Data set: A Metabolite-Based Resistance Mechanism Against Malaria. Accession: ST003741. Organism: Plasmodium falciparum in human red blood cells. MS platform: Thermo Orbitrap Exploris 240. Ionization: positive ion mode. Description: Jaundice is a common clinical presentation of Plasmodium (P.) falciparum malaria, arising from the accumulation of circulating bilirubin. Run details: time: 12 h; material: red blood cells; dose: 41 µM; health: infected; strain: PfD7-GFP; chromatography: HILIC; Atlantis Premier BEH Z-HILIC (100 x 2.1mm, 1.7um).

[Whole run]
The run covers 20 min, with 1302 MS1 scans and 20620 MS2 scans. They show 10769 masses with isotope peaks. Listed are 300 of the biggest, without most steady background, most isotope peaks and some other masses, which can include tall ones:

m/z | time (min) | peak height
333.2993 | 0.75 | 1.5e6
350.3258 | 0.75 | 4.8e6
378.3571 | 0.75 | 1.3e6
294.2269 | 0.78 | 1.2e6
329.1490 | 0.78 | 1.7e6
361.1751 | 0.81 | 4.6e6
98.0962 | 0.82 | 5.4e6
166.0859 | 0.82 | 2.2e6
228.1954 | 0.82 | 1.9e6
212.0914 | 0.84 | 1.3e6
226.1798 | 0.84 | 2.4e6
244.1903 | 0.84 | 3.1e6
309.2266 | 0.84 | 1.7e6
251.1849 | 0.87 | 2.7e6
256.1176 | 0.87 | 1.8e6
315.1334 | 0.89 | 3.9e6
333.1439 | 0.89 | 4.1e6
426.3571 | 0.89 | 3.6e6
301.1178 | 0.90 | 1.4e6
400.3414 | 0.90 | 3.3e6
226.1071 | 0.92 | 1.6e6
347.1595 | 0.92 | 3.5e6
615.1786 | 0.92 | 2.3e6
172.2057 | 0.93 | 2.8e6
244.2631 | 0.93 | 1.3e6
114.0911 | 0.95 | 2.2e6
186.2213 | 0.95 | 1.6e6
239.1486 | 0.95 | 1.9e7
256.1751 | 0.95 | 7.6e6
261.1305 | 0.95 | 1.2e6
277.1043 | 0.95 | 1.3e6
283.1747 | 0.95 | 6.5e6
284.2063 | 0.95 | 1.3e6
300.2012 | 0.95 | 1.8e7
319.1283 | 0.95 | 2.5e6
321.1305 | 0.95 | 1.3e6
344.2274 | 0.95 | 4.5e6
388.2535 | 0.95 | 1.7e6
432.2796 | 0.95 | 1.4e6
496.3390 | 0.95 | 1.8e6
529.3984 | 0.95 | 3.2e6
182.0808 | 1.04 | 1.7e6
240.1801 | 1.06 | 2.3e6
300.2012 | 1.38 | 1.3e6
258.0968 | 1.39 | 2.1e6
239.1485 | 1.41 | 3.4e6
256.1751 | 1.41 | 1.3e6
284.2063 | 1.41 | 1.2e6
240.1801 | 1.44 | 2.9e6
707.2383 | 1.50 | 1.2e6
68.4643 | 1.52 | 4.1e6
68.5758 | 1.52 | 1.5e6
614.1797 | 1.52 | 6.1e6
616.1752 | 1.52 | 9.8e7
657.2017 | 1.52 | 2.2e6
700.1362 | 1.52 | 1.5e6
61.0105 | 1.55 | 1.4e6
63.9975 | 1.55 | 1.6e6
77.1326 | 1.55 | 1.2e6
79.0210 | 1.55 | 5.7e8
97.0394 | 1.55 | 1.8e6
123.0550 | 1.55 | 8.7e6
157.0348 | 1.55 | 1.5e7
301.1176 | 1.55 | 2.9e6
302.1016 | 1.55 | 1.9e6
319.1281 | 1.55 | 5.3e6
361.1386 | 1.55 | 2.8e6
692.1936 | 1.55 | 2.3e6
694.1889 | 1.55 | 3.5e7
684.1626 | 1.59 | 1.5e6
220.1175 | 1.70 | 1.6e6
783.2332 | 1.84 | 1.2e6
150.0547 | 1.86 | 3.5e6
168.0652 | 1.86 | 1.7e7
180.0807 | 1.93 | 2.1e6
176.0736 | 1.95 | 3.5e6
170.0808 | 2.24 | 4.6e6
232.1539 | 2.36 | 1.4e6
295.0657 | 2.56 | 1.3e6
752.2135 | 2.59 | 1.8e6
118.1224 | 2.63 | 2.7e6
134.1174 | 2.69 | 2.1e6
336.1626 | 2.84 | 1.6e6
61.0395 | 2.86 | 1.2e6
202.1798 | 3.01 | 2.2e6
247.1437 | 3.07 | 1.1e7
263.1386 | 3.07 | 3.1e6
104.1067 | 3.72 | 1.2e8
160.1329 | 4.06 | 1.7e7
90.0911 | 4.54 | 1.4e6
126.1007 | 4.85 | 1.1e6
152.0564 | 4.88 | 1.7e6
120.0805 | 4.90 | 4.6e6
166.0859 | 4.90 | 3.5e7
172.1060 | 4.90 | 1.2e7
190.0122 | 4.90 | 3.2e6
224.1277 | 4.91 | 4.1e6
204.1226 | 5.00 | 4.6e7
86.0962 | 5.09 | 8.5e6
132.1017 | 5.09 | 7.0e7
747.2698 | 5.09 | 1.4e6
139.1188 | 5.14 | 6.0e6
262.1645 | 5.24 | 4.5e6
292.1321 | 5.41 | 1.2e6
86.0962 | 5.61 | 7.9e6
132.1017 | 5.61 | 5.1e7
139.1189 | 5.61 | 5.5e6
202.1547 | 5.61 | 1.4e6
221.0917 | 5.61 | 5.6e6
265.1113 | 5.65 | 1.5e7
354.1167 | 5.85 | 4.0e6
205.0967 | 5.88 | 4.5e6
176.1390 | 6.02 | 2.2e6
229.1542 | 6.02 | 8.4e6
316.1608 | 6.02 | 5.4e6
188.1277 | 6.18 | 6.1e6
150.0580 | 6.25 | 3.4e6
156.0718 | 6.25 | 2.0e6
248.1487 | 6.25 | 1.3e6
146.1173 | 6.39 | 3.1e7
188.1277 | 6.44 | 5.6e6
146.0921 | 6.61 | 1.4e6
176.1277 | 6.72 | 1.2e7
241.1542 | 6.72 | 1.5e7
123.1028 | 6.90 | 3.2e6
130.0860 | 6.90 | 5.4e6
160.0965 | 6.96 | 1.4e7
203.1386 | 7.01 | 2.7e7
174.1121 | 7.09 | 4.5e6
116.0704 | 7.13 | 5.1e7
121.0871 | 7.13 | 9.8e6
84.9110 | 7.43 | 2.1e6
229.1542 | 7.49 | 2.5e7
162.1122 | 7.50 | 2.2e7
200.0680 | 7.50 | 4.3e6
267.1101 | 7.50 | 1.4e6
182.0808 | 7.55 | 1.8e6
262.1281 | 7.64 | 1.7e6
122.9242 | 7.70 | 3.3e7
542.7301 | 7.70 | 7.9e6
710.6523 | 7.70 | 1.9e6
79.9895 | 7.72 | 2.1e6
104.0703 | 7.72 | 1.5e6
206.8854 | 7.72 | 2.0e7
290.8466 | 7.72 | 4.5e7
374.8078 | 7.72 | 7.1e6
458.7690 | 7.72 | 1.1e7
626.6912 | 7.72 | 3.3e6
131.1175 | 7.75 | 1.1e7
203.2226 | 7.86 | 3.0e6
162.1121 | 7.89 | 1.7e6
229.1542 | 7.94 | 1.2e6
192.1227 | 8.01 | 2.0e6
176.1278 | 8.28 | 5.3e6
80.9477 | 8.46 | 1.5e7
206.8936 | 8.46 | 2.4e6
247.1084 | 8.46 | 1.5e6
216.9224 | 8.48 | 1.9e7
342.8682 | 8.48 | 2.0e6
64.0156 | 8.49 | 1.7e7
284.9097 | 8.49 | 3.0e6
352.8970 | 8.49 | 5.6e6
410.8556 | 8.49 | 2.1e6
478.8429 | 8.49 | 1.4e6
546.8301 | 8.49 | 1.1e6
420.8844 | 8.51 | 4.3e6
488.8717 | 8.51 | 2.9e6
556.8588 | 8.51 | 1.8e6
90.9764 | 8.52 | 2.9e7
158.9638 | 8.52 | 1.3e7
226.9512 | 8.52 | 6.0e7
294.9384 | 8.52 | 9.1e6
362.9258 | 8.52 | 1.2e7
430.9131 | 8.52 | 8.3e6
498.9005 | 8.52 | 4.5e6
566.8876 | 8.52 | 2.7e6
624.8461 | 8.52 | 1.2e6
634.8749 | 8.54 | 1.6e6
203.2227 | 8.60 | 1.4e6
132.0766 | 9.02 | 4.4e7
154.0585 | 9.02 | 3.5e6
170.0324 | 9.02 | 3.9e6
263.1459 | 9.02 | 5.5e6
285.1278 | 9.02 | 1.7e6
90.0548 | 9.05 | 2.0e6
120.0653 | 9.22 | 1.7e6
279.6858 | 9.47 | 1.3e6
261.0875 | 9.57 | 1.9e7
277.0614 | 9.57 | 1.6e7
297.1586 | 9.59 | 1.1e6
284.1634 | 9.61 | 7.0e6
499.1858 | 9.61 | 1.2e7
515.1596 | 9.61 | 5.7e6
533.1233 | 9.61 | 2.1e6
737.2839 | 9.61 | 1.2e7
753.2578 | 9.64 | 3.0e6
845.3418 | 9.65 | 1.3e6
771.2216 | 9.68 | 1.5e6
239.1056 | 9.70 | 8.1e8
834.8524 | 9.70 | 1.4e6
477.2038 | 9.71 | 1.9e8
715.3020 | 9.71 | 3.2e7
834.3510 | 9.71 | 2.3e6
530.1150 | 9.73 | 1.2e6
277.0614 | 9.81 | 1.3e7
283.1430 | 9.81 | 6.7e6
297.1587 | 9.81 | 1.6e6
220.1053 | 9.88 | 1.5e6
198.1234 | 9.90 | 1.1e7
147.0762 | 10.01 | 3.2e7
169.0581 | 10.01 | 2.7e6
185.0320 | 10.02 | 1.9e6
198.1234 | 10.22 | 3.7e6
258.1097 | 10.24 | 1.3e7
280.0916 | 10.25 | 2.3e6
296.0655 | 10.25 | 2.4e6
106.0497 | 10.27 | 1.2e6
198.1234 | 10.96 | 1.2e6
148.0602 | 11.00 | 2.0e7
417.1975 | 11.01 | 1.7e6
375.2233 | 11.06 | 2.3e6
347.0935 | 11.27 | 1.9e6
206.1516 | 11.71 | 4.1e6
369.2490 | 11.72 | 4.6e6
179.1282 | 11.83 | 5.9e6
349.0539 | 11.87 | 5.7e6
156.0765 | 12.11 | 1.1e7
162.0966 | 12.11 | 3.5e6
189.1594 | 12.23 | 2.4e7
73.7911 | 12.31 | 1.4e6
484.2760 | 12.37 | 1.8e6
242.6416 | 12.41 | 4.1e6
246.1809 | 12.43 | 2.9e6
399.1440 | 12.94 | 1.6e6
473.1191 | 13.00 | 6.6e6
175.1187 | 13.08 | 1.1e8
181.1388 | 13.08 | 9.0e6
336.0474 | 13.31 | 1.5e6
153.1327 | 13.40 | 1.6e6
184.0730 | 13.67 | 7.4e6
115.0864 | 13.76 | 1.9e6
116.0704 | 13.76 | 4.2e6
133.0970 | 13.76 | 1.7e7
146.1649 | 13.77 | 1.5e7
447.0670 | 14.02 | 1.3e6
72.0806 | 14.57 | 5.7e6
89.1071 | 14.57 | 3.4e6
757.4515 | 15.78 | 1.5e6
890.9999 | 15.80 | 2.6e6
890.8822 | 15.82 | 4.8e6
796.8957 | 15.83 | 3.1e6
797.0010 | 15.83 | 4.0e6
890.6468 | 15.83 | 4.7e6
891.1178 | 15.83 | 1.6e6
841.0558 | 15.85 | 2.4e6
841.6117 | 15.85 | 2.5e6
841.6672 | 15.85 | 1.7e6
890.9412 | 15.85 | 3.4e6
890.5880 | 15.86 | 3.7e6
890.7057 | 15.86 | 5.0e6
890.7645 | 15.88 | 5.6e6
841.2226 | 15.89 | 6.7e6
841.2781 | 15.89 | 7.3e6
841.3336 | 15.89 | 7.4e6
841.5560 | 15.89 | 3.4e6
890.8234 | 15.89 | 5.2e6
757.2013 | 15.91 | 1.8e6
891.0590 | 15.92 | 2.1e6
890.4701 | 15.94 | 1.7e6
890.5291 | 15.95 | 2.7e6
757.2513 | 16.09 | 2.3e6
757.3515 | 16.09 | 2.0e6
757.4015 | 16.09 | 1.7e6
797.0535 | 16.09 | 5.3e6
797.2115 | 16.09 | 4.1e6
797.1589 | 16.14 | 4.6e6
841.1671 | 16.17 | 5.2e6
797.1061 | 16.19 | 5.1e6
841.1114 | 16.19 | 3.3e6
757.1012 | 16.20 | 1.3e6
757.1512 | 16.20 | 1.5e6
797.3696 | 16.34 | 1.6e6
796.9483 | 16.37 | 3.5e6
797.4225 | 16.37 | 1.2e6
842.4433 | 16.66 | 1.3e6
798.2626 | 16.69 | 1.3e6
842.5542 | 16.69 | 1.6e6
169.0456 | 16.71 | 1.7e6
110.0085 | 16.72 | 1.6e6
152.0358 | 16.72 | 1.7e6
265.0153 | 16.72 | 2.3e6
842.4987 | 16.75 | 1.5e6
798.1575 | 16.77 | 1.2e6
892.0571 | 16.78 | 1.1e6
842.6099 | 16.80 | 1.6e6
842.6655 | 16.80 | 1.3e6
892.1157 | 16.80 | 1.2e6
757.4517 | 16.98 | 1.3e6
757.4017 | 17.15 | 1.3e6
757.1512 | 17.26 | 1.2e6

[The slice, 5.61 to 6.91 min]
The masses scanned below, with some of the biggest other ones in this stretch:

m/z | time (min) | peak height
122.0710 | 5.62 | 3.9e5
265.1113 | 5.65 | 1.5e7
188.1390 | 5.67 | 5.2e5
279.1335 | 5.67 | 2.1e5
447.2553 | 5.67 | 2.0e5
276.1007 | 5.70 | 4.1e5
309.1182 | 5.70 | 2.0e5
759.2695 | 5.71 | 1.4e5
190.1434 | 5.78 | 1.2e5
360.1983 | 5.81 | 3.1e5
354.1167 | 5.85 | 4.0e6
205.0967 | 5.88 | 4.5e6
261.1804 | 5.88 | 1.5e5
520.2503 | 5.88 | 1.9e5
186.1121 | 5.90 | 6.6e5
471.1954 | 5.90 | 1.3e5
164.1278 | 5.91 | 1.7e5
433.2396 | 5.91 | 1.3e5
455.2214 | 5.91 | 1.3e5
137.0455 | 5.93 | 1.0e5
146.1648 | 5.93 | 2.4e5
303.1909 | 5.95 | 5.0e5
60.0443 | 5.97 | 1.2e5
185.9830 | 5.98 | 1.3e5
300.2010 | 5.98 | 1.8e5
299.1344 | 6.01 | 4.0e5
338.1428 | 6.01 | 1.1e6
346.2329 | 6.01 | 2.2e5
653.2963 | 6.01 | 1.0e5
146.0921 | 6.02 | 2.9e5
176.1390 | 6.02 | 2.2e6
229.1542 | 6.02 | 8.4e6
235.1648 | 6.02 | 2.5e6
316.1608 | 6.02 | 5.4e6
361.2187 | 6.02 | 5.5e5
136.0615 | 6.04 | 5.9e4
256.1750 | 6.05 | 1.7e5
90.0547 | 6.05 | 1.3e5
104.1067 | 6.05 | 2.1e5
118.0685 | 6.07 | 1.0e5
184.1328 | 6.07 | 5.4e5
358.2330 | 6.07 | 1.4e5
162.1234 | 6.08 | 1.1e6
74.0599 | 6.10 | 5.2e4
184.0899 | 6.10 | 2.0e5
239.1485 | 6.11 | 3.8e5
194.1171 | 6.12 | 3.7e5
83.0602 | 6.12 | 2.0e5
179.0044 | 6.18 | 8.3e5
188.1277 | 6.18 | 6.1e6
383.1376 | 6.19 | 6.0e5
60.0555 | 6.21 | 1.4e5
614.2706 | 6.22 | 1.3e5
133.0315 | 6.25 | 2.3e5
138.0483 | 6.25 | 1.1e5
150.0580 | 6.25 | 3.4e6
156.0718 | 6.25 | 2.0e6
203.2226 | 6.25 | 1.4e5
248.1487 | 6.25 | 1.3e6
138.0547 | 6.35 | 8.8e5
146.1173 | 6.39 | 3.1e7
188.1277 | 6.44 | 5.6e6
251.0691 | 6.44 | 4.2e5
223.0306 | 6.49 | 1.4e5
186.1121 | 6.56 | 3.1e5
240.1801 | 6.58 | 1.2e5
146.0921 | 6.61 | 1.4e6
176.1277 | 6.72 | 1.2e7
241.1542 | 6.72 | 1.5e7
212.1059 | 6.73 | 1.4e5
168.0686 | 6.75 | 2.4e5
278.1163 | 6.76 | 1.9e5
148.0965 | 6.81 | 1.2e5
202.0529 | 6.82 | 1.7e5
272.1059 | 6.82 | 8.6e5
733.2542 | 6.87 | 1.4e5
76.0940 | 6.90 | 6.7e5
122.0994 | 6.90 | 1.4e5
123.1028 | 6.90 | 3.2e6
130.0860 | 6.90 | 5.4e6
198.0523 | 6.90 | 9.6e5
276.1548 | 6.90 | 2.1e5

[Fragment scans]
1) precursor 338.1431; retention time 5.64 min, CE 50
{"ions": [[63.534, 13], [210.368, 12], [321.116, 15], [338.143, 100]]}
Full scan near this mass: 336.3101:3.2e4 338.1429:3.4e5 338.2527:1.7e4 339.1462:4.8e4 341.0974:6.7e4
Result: The ion is C12H21N5NaO5+. A better scan would help confirm this.

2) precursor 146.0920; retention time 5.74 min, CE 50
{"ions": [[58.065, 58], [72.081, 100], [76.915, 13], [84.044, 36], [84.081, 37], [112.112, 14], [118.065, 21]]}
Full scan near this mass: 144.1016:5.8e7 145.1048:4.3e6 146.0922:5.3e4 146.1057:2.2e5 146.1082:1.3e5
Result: Ion C5H12N3O2+, likely [M+H]+ of C5H11N3O2; structure open. Confidence 0.77. The spectrum may be mixed.
Peaks: 84.044 C4H6NO+ (loss of CH6N2O) | 72.081 C4H10N+ (loss of CH2N2O2) | 58.065 C3H8N+ (loss of C2H4N2O2)

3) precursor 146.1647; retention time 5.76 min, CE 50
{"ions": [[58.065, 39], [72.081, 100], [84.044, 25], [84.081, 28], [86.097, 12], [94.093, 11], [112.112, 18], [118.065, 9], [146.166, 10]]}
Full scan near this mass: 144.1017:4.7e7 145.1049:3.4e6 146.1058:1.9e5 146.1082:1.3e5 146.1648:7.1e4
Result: Likely spermidine, NCCCCNCCCN or a close isomer (C7H19N3, [M+H]+). Confidence 0.88. The spectrum may be mixed.
Candidates for C7H19N3 [M+H]+, with the chance of each: spermidine, NCCCCNCCCN: 44% | none of these: 56%
Peaks: 146.166 C7H20N3+ precursor | 86.097 C5H12N+ (loss of C2H8N2) | 72.081 C4H10N+ (loss of C3H10N2) | 58.065 C3H8N+ (loss of C4H12N2)

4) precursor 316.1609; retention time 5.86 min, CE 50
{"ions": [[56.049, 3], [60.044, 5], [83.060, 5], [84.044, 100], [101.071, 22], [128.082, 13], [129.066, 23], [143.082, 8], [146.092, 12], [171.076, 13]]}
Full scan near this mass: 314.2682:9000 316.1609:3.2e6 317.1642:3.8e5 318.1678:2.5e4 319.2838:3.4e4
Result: This mass peaks at the same time as that of scan 1, and together they fit one molecule, C12H21N5O5, as [M+Na]+ there and [M+H]+ here. Likely N2-Acetyl-glutaminyl-glutamamide, CC(=O)NC(CCC(N)=O)C(=O)NC(CCC(N)=O)C(N)=O or a close isomer (C12H21N5O5, [M+H]+). Confidence 0.78.
Peaks: 171.076 C7H11N2O3+ (loss of C5H11N3O2) | 146.092 C5H12N3O2+ (loss of C7H10N2O3) | 143.082 C6H11N2O2+ (loss of C6H11N3O3) | 129.066 C5H9N2O2+ (loss of C7H13N3O3) | 128.082 C5H10N3O+ (loss of C7H12N2O4) | 101.071 C4H9N2O+ | 84.044 C4H6NO+ | 83.060 C4H7N2+ | 60.044 C2H6NO+

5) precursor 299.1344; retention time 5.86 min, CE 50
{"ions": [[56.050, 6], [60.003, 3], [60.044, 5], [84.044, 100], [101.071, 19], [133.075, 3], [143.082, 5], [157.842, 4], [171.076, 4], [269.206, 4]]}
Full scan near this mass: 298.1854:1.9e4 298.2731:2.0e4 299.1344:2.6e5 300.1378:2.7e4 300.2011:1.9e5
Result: Ion C12H19N4O5+, likely [M+H]+ of C12H18N4O5; structure open. Confidence 0.74.
Candidates for C12H18N4O5 [M+H]+, with the chance of each: CC(=O)NC(CCC(N)=O)C(=O)NC1CCC(=O)NC1=O (in silico): 16% | CC(=O)NC(CCC(N)=O)C(=O)NC(=O)C1CCC(=O)N1 (in silico): 3% | none of these: 81%
Peaks: 171.076 C7H11N2O3+ (loss of C5H8N2O2) | 143.082 C6H11N2O2+ (loss of C6H8N2O3) | 101.071 C4H9N2O+ (loss of C8H10N2O4) | 84.044 C4H6NO+ | 60.044 C2H6NO+ | 56.050 C3H6N+

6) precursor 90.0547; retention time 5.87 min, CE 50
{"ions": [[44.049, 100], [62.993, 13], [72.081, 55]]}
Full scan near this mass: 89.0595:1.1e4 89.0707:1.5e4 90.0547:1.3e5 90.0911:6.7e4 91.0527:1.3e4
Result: Ion C3H8NO2+, likely [M+H]+ of C3H7NO2; structure open. Confidence 0.78.
Candidates for C3H7NO2 [M+H]+, with the chance of each: Sarcosine, CNCC(=O)O: 14% | none of these: 86%
Peaks: 44.049 C2H6N+ (loss of CH2O2)

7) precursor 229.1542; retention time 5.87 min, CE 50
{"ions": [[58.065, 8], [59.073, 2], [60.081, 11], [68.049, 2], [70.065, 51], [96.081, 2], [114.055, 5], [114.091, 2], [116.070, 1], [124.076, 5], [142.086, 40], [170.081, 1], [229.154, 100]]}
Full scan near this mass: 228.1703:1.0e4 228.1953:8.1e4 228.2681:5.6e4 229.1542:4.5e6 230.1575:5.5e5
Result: Tentatively Tmap, CC(C(=O)N1CCCC1C(=O)[O-])[N+](C)(C)C (C11H21N2O3, [M]+). Confidence 0.70.
Candidates for C11H20N2O3 [M]+, with the chance of each: Tmap, CC(C(=O)N1CCCC1C(=O)[O-])[N+](C)(C)C: 70% | none of these: 30%
Peaks: 229.154 C11H21N2O3+ precursor | 142.086 C7H12NO2+ (loss of C4H9NO) | 124.076 C7H10NO+ (loss of C4H11NO2) | 114.055 C5H8NO2+ (loss of C6H13NO) | 70.065 C4H8N+ (loss of C7H13NO3) | 60.081 C3H10N+ (loss of C8H11NO3) | 58.065 C3H8N+ (loss of C8H13NO3)

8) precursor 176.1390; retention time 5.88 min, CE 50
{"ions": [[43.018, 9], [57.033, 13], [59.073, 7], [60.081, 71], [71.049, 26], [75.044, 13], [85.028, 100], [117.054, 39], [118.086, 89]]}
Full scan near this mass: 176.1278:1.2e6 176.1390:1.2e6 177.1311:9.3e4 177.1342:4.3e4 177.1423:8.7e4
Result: Best ion formula, uncertain: C7H18N3O2+. Confidence 0.57. The spectrum may be mixed.
Candidates for C7H18N3O2 [M]+, with the chance of each: C[N+](C)(C)CC(O)CC(=O)NN (in silico): 14% | none of these: 86%
Peaks: 118.086 C5H12NO2+ (loss of C2H6N2) | 85.028 C4H5O2+ | 75.044 C3H7O2+ (loss of C4H11N3) | 71.049 C4H7O+ (loss of C3H11N3O) | 60.081 C3H10N+ (loss of C4H8N2O2) | 57.033 C3H5O+ (loss of C4H13N3O) | 43.018 C2H3O+ (loss of C5H15N3O)

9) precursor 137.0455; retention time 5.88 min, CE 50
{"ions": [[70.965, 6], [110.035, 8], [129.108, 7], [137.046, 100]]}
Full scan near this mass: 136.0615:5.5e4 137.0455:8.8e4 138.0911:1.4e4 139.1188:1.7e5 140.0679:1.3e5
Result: Ion C5H5N4O+, likely [M+H]+ of C5H4N4O; structure open.

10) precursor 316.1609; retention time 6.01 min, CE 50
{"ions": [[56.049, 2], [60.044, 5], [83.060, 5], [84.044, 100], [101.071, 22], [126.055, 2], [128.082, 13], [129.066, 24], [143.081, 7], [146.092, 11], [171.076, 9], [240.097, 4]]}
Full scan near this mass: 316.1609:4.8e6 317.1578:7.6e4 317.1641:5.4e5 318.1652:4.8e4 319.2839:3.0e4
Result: This mass peaks at the same time as that of scan 1, and together they fit one molecule, C12H21N5O5, as [M+Na]+ there and [M+H]+ here. Likely N2-Acetyl-glutaminyl-glutamamide, CC(=O)NC(CCC(N)=O)C(=O)NC(CCC(N)=O)C(N)=O or a close isomer (C12H21N5O5, [M+H]+). Confidence 0.78. Likely class: Carboxylic acids and derivatives.
Peaks: 171.076 C7H11N2O3+ (loss of C5H11N3O2) | 146.092 C5H12N3O2+ (loss of C7H10N2O3) | 143.081 C6H11N2O2+ (loss of C6H11N3O3) | 129.066 C5H9N2O2+ (loss of C7H13N3O3) | 128.082 C5H10N3O+ (loss of C7H12N2O4) | 101.071 C4H9N2O+ | 84.044 C4H6NO+ | 83.060 C4H7N2+ | 60.044 C2H6NO+

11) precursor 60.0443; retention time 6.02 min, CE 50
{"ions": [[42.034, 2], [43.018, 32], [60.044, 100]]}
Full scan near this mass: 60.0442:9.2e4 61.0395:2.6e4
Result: The ion is C2H6NO+. Confidence 1.00. Likely class: Carboximidic acids and derivatives.
Peaks: 60.044 C2H6NO+ precursor | 43.018 C2H3O+ (loss of NH3) | 42.034 C2H4N+ (loss of H2O)

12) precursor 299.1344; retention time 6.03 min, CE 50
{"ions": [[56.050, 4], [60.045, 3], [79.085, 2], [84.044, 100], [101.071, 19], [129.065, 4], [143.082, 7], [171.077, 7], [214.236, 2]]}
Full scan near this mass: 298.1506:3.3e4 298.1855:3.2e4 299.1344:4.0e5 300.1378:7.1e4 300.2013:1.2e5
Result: Ion C12H19N4O5+, likely [M+H]+ of C12H18N4O5; structure open. Confidence 0.74. Likely class: Carboxylic acids and derivatives.
Candidates for C12H18N4O5 [M+H]+, with the chance of each: CC(=O)NC(CCC(N)=O)C(=O)NC1CCC(=O)NC1=O (in silico): 16% | CC(=O)NC(CCC(N)=O)C(=O)NC(=O)C1CCC(=O)N1 (in silico): 3% | none of these: 81%
Peaks: 171.077 C7H11N2O3+ (loss of C5H8N2O2) | 143.082 C6H11N2O2+ (loss of C6H8N2O3) | 129.065 C5H9N2O2+ (loss of C7H10N2O3) | 101.071 C4H9N2O+ (loss of C8H10N2O4) | 84.044 C4H6NO+

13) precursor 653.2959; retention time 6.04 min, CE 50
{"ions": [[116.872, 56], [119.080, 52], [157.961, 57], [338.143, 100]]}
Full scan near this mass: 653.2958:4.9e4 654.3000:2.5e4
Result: Appears at about the same time as scan 4, and the two masses fit one molecule, C12H21N5O5, as [M+H]+ there and [2M+Na]+ here. That would make the ion C24H42N10NaO10+.

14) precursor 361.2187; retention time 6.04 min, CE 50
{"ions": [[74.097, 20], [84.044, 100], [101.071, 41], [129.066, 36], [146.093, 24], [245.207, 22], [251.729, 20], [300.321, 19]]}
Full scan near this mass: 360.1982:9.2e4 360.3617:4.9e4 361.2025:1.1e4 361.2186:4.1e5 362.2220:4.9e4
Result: Candidate ion formulas, none certain: C14H29N6O5+ 0.40. Small ions: 129.066 C5H9N2O2+, 101.071 C4H9N2O+, 84.044 C4H6NO+. Possible markers: 84.044 (glutamate or glutamine fragment).

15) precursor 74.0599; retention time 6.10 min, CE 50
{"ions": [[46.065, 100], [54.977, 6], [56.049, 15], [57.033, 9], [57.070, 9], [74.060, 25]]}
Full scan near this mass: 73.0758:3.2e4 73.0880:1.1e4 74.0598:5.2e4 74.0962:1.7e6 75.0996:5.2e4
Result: Ion C3H8NO+, likely [M+H]+ of C3H7NO; structure open. Confidence 0.97. The spectrum may be mixed.
Candidates for C3H7NO [M+H]+, with the chance of each: Dimethylformamide, CN(C)C=O: 49% | N-Methylacetamide, CNC(C)=O: 11% | none of these: 40%
Peaks: 74.060 C3H8NO+ precursor | 57.033 C3H5O+ (loss of NH3) | 56.049 C3H6N+ (loss of H2O) | 46.065 C2H8N+ (loss of CO)

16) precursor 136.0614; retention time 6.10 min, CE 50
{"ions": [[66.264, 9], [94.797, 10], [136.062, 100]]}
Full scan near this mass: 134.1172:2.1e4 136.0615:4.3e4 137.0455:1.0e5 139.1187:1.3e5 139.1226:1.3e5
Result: The ion is C5H6N5+. A better scan would help confirm this.

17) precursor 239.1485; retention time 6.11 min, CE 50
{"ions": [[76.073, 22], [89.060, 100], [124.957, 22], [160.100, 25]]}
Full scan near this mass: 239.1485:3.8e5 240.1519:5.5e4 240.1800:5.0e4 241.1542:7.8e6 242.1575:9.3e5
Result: Tentatively pentaethylene glycol, OCCOCCOCCOCCOCCO (C10H22O6, [M+H]+). Confidence 0.52.
Candidates for C10H22O6 [M+H]+, with the chance of each: pentaethylene glycol, OCCOCCOCCOCCOCCO: 52% | none of these: 48%
Peaks: 89.060 C4H9O2+ (loss of C6H14O4)

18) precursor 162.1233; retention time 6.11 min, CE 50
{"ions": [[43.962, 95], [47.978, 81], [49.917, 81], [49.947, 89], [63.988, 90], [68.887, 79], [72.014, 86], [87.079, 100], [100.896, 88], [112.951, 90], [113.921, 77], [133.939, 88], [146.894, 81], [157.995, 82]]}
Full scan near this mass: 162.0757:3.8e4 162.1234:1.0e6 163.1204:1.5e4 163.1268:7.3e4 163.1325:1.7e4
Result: The ion is C6H16N3O2+. A better scan would help confirm this. Much of the strong signal is not assigned to this ion.

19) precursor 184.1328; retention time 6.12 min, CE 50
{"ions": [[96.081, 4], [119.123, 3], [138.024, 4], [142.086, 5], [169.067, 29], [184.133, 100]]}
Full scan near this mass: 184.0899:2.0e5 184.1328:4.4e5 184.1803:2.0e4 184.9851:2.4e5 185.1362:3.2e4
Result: The ion is C10H18NO2+. A better scan would help confirm this.

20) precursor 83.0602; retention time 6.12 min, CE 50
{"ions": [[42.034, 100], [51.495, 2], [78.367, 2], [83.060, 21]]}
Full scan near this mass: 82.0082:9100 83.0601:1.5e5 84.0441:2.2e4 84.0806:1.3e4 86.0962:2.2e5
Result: The ion is C4H7N2+. A better scan would help confirm this. Confidence 0.97.
Peaks: 83.060 C4H7N2+ precursor | 42.034 C2H4N+ (loss of C2H3N)

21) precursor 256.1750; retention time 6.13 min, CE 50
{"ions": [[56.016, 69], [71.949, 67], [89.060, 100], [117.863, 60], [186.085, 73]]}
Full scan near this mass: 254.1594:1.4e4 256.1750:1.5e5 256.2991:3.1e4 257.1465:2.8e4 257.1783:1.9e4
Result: The ion is C10H26NO6+. Another ion of the same compound would help confirm this. Much of the strong signal is not assigned to this ion.

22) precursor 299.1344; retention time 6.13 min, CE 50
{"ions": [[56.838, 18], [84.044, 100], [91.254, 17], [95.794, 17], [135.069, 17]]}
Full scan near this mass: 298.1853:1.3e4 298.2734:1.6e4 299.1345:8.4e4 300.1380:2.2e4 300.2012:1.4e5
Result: Best ion formula, uncertain: C12H19N4O5+. Another ion of the same compound would help confirm this. Confidence 0.78.
Peaks: 84.044 C4H6NO+

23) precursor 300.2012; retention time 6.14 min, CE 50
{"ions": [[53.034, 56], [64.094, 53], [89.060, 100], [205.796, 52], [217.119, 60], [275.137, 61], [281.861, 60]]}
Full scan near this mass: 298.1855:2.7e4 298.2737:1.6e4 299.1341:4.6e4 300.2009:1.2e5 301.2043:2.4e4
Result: Best ion formula, uncertain: C12H30NO7+. A better scan would help confirm this. Much of the strong signal is not assigned to this ion.

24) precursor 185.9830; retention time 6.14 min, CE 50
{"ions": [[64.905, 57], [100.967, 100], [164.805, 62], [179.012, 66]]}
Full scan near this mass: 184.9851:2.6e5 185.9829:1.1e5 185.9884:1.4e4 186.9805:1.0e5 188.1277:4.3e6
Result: Reads as inorganic or metal-containing ion. Confidence 0.65.

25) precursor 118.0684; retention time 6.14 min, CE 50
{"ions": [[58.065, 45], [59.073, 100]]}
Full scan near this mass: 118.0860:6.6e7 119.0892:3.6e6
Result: Best ion formula, uncertain: C5H12NS+. Confidence 0.59. The spectrum may be mixed.
Peaks: 58.065 C3H8N+ (loss of C2H4S)

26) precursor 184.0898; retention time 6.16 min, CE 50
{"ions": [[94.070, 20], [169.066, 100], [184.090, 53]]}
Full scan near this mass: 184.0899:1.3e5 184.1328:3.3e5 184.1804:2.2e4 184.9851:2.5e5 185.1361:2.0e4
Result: Ion C8H14N3S+, likely [M+H]+ of C8H13N3S; structure open. A better scan would help confirm this. Confidence 0.82. The spectrum may be mixed.
Peaks: 184.090 C8H14N3S+ precursor | 169.066 C7H11N3S+•

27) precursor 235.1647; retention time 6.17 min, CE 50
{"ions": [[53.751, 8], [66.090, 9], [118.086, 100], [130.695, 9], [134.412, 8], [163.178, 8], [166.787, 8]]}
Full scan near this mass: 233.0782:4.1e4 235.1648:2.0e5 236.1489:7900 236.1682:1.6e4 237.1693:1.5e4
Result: The ion is C10H23N2O4+. Confidence 0.91.
Peaks: 118.086 C5H12NO2+ (loss of C5H11NO2)

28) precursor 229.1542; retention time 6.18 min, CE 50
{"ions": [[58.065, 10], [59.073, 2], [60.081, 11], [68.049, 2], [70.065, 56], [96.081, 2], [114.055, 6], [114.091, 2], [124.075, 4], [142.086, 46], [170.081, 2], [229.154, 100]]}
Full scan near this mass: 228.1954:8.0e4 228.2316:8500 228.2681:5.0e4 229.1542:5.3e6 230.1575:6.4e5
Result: [M]+ of C11H21N2O3, probably Tmap, CC(C(=O)N1CCCC1C(=O)[O-])[N+](C)(C)C. Confidence 0.70.
Candidates for C11H20N2O3 [M]+, with the chance of each: Tmap, CC(C(=O)N1CCCC1C(=O)[O-])[N+](C)(C)C: 70% | none of these: 30%
Peaks: 229.154 C11H21N2O3+ precursor | 142.086 C7H12NO2+ (loss of C4H9NO) | 124.075 C7H10NO+ (loss of C4H11NO2) | 114.055 C5H8NO2+ (loss of C6H13NO) | 96.081 C6H10N+ (loss of C5H11NO3) | 70.065 C4H8N+ pyrrolinium (proline/pyrrolidine immonium) | 60.081 C3H10N+ protonated trimethylamine | 58.065 C3H8N+ (loss of C8H13NO3)

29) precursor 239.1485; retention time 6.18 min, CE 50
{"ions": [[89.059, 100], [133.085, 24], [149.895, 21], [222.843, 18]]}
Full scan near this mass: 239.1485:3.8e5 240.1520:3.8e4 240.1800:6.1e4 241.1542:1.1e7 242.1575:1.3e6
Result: Tentatively pentaethylene glycol, OCCOCCOCCOCCOCCO (C10H22O6, [M+H]+). Confidence 0.59.
Candidates for C10H22O6 [M+H]+, with the chance of each: pentaethylene glycol, OCCOCCOCCOCCOCCO: 59% | none of these: 41%
Peaks: 133.085 C6H13O3+ (loss of C4H10O3) | 89.059 C4H9O2+ (loss of C6H14O4)

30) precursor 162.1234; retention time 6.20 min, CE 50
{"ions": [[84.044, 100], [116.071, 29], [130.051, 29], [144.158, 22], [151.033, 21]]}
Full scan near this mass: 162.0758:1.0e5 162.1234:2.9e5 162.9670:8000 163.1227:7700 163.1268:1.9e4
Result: The ion is C6H16N3O2+. A better scan would help confirm this. Confidence 0.95.
Candidates for C6H15N3O2 [M+H]+, with the chance of each: 2-amino-5-(aminomethylamino)pentanoic acid, NCNCCCC(N)C(=O)O: 19% | 2-amino-4-(2-aminoethylamino)butanoic acid, NCCNCCC(N)C(=O)O: 3% | none of these: 78%
Peaks: 116.071 C5H10NO2+ (loss of CH6N2) | 84.044 C4H6NO+

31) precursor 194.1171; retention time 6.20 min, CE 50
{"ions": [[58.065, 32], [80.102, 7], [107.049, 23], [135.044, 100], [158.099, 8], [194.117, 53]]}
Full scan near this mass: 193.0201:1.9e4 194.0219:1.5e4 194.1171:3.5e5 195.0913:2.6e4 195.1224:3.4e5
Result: Precursor loses C3H9N to 135.044. Small ions: 107.049 C7H7O+, 58.065 C3H8N+.

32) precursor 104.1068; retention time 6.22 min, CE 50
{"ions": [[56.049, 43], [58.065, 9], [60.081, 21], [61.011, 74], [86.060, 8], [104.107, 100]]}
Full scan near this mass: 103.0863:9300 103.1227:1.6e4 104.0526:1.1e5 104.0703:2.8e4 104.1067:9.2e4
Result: The ion is C5H14NO+. The spectrum may be mixed.

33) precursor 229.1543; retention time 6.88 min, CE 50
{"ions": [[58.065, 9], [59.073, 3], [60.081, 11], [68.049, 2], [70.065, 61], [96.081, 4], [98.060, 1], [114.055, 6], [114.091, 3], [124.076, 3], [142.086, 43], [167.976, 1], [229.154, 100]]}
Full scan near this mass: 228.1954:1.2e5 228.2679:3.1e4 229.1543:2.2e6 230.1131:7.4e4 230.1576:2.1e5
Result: The ion is C11H21N2O3+. Confidence 0.99.
Peaks: 229.154 C11H21N2O3+ precursor | 142.086 C7H12NO2+ (loss of C4H9NO) | 124.076 C7H10NO+ (loss of C4H11NO2) | 114.091 C6H12NO+ (loss of C5H9NO2) | 114.055 C5H8NO2+ (loss of C6H13NO) | 96.081 C6H10N+ (loss of C5H11NO3) | 70.065 C4H8N+ (loss of C7H13NO3) | 60.081 C3H10N+ (loss of C8H11NO3) | 58.065 C3H8N+ (loss of C8H13NO3)

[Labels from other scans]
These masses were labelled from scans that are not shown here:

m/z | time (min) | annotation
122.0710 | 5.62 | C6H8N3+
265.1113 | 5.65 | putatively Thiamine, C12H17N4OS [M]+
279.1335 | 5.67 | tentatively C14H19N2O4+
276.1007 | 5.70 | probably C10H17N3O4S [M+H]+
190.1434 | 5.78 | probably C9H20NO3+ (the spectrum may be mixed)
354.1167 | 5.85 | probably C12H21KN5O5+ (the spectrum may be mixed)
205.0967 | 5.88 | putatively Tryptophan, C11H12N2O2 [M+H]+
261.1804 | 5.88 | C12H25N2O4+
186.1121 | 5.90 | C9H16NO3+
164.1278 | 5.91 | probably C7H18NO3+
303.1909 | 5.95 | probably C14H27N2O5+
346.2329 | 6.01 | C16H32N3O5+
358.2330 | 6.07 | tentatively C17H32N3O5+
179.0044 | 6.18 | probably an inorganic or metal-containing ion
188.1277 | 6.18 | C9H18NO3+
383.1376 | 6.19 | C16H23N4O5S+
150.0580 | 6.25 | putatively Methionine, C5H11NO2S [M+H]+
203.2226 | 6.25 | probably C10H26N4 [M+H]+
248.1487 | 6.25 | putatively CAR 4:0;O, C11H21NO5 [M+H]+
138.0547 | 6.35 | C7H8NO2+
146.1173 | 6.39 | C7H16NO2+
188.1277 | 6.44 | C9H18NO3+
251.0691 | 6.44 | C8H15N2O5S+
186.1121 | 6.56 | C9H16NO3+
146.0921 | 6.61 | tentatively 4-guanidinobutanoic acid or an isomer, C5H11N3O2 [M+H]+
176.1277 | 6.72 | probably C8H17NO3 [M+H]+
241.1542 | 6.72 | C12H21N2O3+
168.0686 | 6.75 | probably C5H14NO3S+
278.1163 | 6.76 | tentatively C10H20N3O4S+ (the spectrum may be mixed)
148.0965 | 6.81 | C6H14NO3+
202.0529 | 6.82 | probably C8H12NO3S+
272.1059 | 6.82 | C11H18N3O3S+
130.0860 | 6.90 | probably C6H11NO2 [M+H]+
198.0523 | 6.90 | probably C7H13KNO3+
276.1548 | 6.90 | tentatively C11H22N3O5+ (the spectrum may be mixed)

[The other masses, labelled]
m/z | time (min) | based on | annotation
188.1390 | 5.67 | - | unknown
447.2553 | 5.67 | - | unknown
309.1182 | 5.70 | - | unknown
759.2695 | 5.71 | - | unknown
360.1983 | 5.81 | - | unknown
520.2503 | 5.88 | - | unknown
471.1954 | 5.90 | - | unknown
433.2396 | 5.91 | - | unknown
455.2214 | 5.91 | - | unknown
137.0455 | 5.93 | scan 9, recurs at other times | probably C5H4N4O [M+H]+ (perhaps background, or a peak's tail)
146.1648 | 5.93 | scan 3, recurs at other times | likely spermidine or an isomer, C7H19N3 [M+H]+ (the spectrum may be mixed) (perhaps background, or a peak's tail)
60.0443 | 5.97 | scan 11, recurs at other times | C2H6NO+ (perhaps background, or a peak's tail)
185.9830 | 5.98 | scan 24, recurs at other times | probably an inorganic or metal-containing ion (perhaps background, or a peak's tail)
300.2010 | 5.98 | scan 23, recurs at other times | tentatively C12H30NO7+ (the spectrum may be mixed) (perhaps background, or a peak's tail)
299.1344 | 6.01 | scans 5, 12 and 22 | probably C12H18N4O5 [M+H]+
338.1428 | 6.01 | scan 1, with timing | probably [M+Na]+ of the molecule that gives 316.1608 (likely N2-Acetyl-glutaminyl-glutamamide or an isomer)
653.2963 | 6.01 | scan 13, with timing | probably [2M+Na]+ of the molecule that gives 316.1608 (likely N2-Acetyl-glutaminyl-glutamamide or an isomer)
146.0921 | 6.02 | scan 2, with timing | C5H12N3O2+, probably an in-source fragment of the molecule that gives 316.1608 (likely N2-Acetyl-glutaminyl-glutamamide or an isomer)
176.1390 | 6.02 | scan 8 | tentatively C7H18N3O2+ (the spectrum may be mixed)
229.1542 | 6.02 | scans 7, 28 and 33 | likely Tmap, C11H21N2O3 [M]+
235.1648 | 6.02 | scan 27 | C10H23N2O4+
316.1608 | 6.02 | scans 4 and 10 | likely N2-Acetyl-glutaminyl-glutamamide or an isomer, C12H21N5O5 [M+H]+
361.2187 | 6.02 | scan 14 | unknown
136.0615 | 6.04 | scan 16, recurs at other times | probably C5H6N5+ (perhaps background, or a peak's tail)
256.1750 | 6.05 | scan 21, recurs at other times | probably C10H26NO6+ (the spectrum may be mixed) (perhaps background, or a peak's tail)
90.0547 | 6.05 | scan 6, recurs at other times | probably C3H7NO2 [M+H]+ (perhaps background, or a peak's tail)
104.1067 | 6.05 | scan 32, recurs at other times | probably C5H14NO+ (the spectrum may be mixed) (perhaps background, or a peak's tail)
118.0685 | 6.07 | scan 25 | tentatively C5H12NS+ (the spectrum may be mixed)
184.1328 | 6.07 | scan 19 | probably C10H18NO2+
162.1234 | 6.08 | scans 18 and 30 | probably C6H16N3O2+ (the spectrum may be mixed)
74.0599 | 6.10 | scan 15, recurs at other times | probably C3H7NO [M+H]+ (the spectrum may be mixed) (perhaps background, or a peak's tail)
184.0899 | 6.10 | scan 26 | probably C8H13N3S [M+H]+ (the spectrum may be mixed)
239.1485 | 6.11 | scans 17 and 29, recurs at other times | tentatively pentaethylene glycol, C10H22O6 [M+H]+, usually a lab contaminant (perhaps background, or a peak's tail)
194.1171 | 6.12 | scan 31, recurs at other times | unknown (perhaps background, or a peak's tail)
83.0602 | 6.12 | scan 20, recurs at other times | probably C4H7N2+ (perhaps background, or a peak's tail)
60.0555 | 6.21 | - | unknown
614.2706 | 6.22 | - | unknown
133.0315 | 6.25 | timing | probably [M+H-NH3]+ of the molecule that gives 150.0580 (putatively Methionine)
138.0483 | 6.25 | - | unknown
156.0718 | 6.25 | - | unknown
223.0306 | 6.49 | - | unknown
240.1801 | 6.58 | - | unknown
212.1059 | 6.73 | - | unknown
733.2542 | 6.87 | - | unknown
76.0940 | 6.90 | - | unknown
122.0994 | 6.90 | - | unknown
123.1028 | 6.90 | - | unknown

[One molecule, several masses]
- At 6.02 min, 4 masses probably come from one molecule, likely N2-Acetyl-glutaminyl-glutamamide or an isomer (C12H21N5O5): 316.1608 [M+H]+, 338.1428 [M+Na]+, 653.2963 [2M+Na]+ and 146.0921 fragment.
- At 6.25 min, 2 masses probably come from one molecule, putatively Methionine (C5H11NO2S): 150.0580 [M+H]+ and 133.0315 [M+H-NH3]+.